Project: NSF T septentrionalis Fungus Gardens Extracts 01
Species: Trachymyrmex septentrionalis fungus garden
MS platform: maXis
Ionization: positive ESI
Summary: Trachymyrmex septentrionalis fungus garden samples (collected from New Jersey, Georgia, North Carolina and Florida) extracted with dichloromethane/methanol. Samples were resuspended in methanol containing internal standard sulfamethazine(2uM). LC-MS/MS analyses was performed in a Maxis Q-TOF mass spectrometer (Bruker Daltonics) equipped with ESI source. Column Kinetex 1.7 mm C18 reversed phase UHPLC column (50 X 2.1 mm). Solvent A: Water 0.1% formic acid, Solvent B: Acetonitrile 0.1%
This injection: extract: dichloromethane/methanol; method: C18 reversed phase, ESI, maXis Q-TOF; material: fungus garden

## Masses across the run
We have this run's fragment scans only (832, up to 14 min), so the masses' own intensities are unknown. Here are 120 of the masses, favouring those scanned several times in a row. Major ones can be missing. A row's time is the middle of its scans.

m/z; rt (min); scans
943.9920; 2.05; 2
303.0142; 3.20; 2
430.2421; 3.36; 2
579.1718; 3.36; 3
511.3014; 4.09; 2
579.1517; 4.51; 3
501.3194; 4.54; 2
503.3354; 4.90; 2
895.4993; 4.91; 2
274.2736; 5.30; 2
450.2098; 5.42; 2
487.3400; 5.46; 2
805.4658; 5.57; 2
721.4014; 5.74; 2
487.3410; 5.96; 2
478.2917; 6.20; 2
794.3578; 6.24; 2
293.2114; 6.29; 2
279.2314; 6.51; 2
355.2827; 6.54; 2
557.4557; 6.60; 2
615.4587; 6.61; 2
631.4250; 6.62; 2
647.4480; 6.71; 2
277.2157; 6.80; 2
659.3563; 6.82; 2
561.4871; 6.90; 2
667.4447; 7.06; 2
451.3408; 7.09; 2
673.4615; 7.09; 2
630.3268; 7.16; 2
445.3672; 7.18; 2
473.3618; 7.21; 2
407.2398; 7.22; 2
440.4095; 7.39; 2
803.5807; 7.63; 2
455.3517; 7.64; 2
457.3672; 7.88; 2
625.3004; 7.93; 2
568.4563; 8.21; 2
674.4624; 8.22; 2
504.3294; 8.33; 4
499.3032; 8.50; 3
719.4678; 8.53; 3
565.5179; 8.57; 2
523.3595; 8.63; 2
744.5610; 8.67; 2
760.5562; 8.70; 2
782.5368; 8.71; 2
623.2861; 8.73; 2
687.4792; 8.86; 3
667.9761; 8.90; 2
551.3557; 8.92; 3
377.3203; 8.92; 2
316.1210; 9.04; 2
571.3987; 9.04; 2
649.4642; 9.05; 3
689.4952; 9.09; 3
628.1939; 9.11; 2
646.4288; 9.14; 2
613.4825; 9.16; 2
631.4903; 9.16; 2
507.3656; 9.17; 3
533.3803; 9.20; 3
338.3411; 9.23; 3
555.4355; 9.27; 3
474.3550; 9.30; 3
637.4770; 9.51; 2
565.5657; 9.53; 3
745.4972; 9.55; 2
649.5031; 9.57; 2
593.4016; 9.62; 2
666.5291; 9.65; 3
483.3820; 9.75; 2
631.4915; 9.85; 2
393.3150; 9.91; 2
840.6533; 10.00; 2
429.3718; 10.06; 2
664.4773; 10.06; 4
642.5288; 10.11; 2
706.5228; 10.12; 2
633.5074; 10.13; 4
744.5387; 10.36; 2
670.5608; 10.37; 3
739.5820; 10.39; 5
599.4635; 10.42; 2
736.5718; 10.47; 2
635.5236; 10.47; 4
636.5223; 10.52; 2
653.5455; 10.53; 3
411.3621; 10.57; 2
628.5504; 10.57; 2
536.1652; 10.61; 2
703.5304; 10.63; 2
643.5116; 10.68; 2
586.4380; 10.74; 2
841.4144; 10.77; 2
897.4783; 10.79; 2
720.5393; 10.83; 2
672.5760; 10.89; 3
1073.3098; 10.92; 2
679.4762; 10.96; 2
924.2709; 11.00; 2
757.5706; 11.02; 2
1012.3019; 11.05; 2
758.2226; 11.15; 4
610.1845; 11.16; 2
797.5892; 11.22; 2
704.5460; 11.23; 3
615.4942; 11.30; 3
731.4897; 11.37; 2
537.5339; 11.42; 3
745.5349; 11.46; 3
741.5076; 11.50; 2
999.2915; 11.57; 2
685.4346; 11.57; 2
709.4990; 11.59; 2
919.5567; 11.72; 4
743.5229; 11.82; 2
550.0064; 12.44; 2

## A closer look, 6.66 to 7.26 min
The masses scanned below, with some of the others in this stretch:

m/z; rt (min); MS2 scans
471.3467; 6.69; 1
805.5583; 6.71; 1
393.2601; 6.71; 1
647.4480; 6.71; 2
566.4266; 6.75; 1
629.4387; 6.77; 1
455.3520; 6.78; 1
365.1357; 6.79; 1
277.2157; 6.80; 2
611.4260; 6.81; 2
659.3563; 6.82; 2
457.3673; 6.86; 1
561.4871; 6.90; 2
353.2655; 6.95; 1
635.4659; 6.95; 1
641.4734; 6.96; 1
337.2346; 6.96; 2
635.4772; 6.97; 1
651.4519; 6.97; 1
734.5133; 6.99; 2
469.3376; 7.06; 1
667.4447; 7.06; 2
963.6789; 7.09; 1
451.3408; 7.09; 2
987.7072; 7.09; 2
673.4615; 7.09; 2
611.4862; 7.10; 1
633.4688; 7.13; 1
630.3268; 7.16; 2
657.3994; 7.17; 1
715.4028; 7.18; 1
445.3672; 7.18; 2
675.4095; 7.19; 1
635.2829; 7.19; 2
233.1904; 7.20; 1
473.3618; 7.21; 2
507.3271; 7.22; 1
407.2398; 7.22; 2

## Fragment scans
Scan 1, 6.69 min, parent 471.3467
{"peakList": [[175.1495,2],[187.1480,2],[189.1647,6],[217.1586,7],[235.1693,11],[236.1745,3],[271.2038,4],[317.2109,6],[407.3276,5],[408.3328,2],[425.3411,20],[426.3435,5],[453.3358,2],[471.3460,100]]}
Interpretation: [M+H]+ of C30H46O4; best candidate, uncertain: enoxolone, CC1(C(=O)O)CCC2(C)CCC3(C)C(=CC(=O)C4C5(C)CCC(O)C(C)(C)C5CCC43C)C2C1. (p = 0.59).
Annotated peaks:
- 471.3460: precursor
- 453.3358: C30H45O3+ loss of H2O
- 425.3411: C29H45O2+ loss of CH2O2
- 317.2109: C20H29O3+ loss of C10H18O
- 235.1693: C15H23O2+
- 217.1586: C15H21O+
- 187.1480: C14H19+
Chance of each structure for C30H46O4 [M+H]+:
- enoxolone, CC1(C(=O)O)CCC2(C)CCC3(C)C(=CC(=O)C4C5(C)CCC(O)C(C)(C)C5CCC43C)C2C1 (0.59)
- Obtusilin, CC1CCC2(C(=O)O)CCC3(C)C(=CC(=O)C4C5(C)CCC(O)C(C)(C)C5CCC43C)C2C1C (0.07)
- CC1(C)CCC2(C(=O)O)CCC3(C)C(=CC(=O)C4C5(C)CCC(O)C(C)(C)C5CCC43C)C2C1 (0.05)
- something else (0.29)

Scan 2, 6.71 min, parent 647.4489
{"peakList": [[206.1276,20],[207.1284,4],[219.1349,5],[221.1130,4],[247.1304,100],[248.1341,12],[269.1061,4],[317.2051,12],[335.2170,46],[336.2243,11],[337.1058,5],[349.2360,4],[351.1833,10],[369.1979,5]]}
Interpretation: Best ion formula, uncertain: C36H64NaO8+. A better scan would help confirm this. (p = 0.78).
Annotated peaks:
- 247.1304: C13H20NaO3+
- 219.1349: C12H20NaO2+

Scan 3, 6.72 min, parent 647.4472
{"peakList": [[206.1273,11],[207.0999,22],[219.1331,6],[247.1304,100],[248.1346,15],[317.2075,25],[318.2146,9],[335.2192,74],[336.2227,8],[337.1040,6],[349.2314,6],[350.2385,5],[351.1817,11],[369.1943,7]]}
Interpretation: Composition C36H64NaO8+; not identified further. (p = 0.93).
Annotated peaks:
- 335.2192: C18H32NaO4+
- 317.2075: C18H30NaO3+
- 247.1304: C13H20NaO3+
- 207.0999: C10H16NaO3+

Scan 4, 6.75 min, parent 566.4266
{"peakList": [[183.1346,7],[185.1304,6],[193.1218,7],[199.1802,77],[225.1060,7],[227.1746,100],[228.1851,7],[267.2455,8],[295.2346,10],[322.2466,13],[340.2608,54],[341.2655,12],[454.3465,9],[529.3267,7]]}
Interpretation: C30H56N5O5+; most likely C30H55N5O5 as [M+H]+. No structure assigned. (p = 0.80). Likely class: Carboxylic acids and derivatives.
Annotated peaks:
- 295.2346: C12H31N4O4+
- 227.1746: C12H23N2O2+
- 199.1802: C11H23N2O+
- 193.1218: C12H17O2+
Chance of each structure for C30H55N5O5 [M+H]+:
- CC(C)CC1NC(=O)C(CC(C)C)NC(=O)C(CC(C)C)NC(=O)C(CC(C)C)NC(=O)C(CC(C)C)NC1=O (0.18)
- Cyclo-(L-Ile-Leu-Leu-Leu-Leu), CCC(C)C1NC(=O)C(CC(C)C)NC(=O)C(CC(C)C)NC(=O)C(CC(C)C)NC(=O)C(CC(C)C)NC1=O (0.11)
- Viscumamide, CCC(C)C1NC(=O)C(CC(C)C)NC(=O)C(C(C)CC)NC(=O)C(CC(C)C)NC(=O)C(CC(C)C)NC1=O (0.10)
- Clavatustide C, CCC(C)C1NC(=O)C(CC(C)C)NC(=O)C(CC(C)C)NC(=O)C(CC(C)C)NC(=O)C(C(C)CC)NC1=O (0.07)
- something else (0.54)

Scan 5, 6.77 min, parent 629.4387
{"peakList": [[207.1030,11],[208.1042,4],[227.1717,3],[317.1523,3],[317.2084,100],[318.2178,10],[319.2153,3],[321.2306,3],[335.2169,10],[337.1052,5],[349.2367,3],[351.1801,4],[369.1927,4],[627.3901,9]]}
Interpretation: Best ion formula, uncertain: C36H62NaO7+. This ion alone may not settle the call. (p = 0.88).
Annotated peaks:
- 317.2084: C18H30NaO3+

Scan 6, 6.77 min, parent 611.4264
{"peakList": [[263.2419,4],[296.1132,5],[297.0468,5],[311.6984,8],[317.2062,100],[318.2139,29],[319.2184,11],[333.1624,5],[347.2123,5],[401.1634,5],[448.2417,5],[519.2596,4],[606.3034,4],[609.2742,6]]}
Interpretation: Best ion formula, uncertain: C36H60NaO6+. A better scan would help confirm this.

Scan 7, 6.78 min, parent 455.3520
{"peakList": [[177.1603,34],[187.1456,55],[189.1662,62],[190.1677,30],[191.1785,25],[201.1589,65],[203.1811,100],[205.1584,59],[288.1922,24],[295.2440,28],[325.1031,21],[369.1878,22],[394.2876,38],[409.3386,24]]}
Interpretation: Composition C30H47O3+; not identified further. Some main peaks are unassigned, so the spectrum may be mixed.

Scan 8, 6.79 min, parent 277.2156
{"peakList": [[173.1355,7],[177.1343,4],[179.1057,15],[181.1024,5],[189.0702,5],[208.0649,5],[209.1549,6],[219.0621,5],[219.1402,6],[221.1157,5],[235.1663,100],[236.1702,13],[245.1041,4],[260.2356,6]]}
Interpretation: Best ion formula, uncertain: C18H29O2+. A better scan would help confirm this. Some main peaks are unassigned, so the spectrum may be mixed.

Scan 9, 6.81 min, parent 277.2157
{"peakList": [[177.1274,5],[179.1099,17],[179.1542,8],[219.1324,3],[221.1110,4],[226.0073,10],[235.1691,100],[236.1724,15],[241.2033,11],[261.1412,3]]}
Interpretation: Composition C18H29O2+; not identified further. (p = 0.99).
Annotated peaks:
- 235.1691: C15H23O2+ loss of C3H6
- 177.1274: C12H17O+ loss of C6H12O

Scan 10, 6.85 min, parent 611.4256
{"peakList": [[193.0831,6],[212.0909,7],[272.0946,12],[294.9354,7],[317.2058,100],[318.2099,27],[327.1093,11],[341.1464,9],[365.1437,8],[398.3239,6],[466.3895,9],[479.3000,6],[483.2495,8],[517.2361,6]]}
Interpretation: Best ion formula, uncertain: C36H60NaO6+. A better scan would help confirm this.

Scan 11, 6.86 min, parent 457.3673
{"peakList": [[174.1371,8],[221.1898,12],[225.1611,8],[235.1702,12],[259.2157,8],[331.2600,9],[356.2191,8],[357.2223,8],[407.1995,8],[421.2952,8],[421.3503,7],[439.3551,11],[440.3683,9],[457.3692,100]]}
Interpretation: Composition C30H49O3+; not identified further.

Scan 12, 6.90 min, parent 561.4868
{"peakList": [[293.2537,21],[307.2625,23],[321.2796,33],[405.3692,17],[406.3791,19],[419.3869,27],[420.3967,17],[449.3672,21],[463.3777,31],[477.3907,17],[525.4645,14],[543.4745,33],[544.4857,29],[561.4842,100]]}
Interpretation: Best ion formula, uncertain: C36H65O4+. (p = 0.78).
Annotated peaks:
- 561.4842: precursor
- 544.4857: C36H64O3+•
- 543.4745: C36H63O3+ loss of H2O
- 525.4645: C36H61O2+ loss of 2 H2O
- 463.3777: C29H51O4+ loss of C7H14
- 419.3869: C28H51O2+ loss of C8H14O2
- 321.2796: C21H37O2+
- 307.2625: C20H35O2+

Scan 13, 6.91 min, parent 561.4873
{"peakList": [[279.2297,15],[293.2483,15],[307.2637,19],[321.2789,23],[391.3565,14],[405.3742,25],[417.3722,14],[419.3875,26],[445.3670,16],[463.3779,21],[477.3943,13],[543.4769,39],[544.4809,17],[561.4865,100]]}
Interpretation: Composition C36H65O4+; not identified further. (p = 0.99).
Annotated peaks:
- 561.4865: precursor
- 543.4769: C36H63O3+ loss of H2O
- 477.3943: C30H53O4+ loss of C6H12
- 463.3779: C29H51O4+ loss of C7H14
- 445.3670: C29H49O3+ loss of C7H16O
- 419.3875: C28H51O2+ loss of C8H14O2
- 417.3722: C28H49O2+ loss of C8H16O2
- 405.3742: C27H49O2+ loss of C9H16O2
- 391.3565: C26H47O2+ loss of C10H18O2
- 321.2789: C21H37O2+
- 307.2637: C20H35O2+
- 293.2483: C19H33O2+

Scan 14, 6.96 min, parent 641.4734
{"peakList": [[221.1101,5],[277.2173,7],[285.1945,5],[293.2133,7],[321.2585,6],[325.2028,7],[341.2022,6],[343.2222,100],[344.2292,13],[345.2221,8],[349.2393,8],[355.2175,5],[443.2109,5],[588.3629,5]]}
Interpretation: Best ion formula, uncertain: C38H66NaO6+.

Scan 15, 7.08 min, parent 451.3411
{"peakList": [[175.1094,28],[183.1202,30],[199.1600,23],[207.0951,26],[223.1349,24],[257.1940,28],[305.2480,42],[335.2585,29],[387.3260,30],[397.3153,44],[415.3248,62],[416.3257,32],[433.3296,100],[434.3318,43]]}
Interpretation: Composition C27H47O5+; not identified further. Some main peaks are unassigned, so the spectrum may be mixed.

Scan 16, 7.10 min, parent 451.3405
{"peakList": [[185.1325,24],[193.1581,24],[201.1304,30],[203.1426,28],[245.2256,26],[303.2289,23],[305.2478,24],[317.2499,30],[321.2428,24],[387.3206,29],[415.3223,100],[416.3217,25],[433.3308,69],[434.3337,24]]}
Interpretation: Composition C27H47O5+; not identified further.

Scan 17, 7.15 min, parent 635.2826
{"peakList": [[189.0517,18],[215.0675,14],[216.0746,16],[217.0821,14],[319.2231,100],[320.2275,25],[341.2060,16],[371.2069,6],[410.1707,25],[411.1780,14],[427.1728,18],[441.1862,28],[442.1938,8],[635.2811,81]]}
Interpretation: C34H44NaO10+; most likely C34H44O10 as [M+Na]+. No structure assigned. This ion alone may not settle the call. (p = 0.76).
Annotated peaks:
- 635.2811: precursor
- 441.1862: C23H30NaO7+ loss of C11H14O3
- 371.2069: C19H31O7+
- 319.2231: C18H32NaO3+
- 216.0746: C11H13NaO3+•
- 215.0675: C11H12NaO3+
- 189.0517: C9H10NaO3+

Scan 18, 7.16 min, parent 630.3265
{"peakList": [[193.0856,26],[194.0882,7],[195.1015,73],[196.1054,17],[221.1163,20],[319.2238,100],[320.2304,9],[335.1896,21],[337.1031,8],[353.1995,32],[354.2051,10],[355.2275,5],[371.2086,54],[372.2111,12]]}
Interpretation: Appears at about the same time as scan 17, and together they fit one molecule, C34H44O10, as [M+Na]+ there and [M+NH4]+ here. That would make the ion C34H48NO10+.
Annotated peaks:
- 371.2086: C22H29NO4+•
- 355.2275: C23H31O3+
- 353.1995: C22H27NO3+•
- 221.1163: C13H17O3+
- 195.1015: C11H15O3+
- 193.0856: C11H13O3+

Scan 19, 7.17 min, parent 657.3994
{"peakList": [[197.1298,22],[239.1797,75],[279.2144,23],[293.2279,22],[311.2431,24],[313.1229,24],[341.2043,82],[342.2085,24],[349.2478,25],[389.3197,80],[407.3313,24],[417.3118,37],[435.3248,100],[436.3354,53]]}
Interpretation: Best ion formula, uncertain: C38H57O9+. A better scan would help confirm this.

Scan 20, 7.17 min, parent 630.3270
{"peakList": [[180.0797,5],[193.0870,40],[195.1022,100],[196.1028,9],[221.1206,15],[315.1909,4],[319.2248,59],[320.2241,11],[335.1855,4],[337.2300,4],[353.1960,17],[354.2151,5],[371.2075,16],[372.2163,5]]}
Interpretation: Comes out with scan 17, and together they fit one molecule, C34H44O10, as [M+Na]+ there and [M+NH4]+ here. That would make the ion C34H48NO10+.
Annotated peaks:
- 372.2163: C22H30NO4+
- 371.2075: C19H31O7+
- 353.1960: C19H29O6+
- 335.1855: C19H27O5+
- 221.1206: C16H15N+•
- 195.1022: C11H15O3+
- 180.0797: C13H10N+

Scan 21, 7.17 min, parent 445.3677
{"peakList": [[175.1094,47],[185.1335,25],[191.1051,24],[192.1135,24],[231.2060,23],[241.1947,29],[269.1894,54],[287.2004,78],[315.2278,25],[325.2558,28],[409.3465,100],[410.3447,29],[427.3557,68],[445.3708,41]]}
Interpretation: Composition C29H49O3+; not identified further.

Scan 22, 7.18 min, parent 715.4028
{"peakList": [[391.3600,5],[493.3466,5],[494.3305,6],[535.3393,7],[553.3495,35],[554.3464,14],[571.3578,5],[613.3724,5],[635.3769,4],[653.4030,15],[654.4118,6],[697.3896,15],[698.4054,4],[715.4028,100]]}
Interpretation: C38H60NaO11+; most likely C38H60O11 as [M+Na]+. No structure assigned. (p = 0.74).
Annotated peaks:
- 715.4028: precursor
- 697.3896: C38H58NaO10+ loss of H2O
- 654.4118: C37H59NaO8+•
- 653.4030: C37H58NaO8+ loss of CH2O3
- 571.3578: C32H52NaO7+ loss of C6H8O4
- 554.3464: C30H50O9+•
- 553.3495: C32H50NaO6+ loss of C6H10O5
- 535.3393: C32H48NaO5+ loss of C6H12O6
- 493.3466: C36H45O+
Chance of each structure for C38H60O11 [M+Na]+:
- Hebelomic Acid A, CC(=O)OC1C(OC(=O)CC(C)(O)CC(=O)O)CC2(C)C3=C(CCC2C1(C)C)C1(C)CCC(C2CCC(C(C)(C)O)OC2O)C1(C)C(O)C3 (0.37)
- something else (0.63)

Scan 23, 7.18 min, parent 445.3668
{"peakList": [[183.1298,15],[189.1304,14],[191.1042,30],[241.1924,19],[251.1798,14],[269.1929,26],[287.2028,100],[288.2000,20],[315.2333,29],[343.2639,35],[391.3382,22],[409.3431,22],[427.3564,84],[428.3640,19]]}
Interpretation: Best ion formula, uncertain: C29H49O3+.

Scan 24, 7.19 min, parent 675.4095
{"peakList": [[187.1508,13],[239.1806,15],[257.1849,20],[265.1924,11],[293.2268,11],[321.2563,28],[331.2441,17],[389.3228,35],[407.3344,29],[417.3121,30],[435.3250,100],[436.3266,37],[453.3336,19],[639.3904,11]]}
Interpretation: Composition C38H59O10+; not identified further. A better scan would help confirm this.

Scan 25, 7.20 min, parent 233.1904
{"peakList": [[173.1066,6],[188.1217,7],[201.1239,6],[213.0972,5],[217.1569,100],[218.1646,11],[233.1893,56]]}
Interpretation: Composition C16H25O+; not identified further. A better scan would help confirm this.

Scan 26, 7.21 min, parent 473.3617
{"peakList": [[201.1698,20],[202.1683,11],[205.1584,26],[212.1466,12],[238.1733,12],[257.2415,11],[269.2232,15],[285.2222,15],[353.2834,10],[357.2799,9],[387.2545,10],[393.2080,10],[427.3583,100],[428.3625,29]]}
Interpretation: C30H49O4+; most likely C30H48O4 as [M+H]+. No structure assigned. (p = 0.84).
Annotated peaks:
- 427.3583: C29H47O2+ loss of CH2O2
- 357.2799: C24H37O2+ loss of C6H12O2
- 353.2834: C25H37O+ loss of C5H12O3
- 285.2222: C20H29O+ loss of C10H20O3
- 205.1584: C14H21O+

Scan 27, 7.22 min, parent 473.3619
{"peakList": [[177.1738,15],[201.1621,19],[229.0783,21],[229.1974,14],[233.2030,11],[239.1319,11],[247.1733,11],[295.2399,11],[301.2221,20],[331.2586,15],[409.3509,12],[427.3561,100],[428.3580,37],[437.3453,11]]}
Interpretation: Composition C30H49O4+; not identified further. Some main peaks are unassigned, so the spectrum may be mixed.

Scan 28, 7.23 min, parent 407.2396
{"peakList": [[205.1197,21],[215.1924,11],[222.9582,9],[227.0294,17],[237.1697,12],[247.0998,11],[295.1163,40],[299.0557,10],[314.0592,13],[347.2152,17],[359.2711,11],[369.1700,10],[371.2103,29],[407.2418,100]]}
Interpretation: Best ion formula, uncertain: C21H36NaO6+.

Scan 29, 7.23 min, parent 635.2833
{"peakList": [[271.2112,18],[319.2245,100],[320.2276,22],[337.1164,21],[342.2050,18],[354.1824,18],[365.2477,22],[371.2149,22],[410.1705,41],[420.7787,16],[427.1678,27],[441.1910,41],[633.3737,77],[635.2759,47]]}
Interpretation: Best ion formula, uncertain: C34H44NaO10+. A better scan would help confirm this.

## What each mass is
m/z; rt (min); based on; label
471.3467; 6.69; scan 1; tentatively enoxolone, C30H46O4 [M+H]+
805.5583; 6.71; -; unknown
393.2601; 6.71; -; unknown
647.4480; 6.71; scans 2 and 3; tentatively C36H64NaO8+
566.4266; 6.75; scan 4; probably C30H55N5O5 [M+H]+
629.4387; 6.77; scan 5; tentatively C36H62NaO7+
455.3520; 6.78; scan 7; probably C30H47O3+ (the spectrum may be mixed)
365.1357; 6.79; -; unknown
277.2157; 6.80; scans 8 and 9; tentatively C18H29O2+ (the spectrum may be mixed)
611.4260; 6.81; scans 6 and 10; tentatively C36H60NaO6+
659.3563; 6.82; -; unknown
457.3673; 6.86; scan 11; probably C30H49O3+
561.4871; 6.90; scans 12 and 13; tentatively C36H65O4+
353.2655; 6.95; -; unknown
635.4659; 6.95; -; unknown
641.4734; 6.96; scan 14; tentatively C38H66NaO6+
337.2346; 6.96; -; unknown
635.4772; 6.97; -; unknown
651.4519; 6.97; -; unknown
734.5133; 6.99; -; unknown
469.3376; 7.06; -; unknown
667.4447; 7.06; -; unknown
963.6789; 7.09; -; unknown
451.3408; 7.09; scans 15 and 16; probably C27H47O5+ (the spectrum may be mixed)
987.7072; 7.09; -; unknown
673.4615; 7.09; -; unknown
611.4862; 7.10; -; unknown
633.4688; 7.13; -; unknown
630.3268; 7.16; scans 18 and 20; probably C34H44O10 [M+NH4]+
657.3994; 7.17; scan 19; tentatively C38H57O9+
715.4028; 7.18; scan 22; probably C38H60O11 [M+Na]+
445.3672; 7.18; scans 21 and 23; probably C29H49O3+
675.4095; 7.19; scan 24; probably C38H59O10+
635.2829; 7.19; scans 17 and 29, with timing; probably [M+Na]+ of the molecule that gives 630.3268 (C34H44O10)
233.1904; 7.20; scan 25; probably C16H25O+
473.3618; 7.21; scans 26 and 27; probably C30H48O4 [M+H]+
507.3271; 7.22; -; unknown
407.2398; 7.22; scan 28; tentatively C21H36NaO6+

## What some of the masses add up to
- At 7.16 min, 2 masses probably come from one molecule, C34H44O10: 630.3268 [M+NH4]+ and 635.2829 [M+Na]+.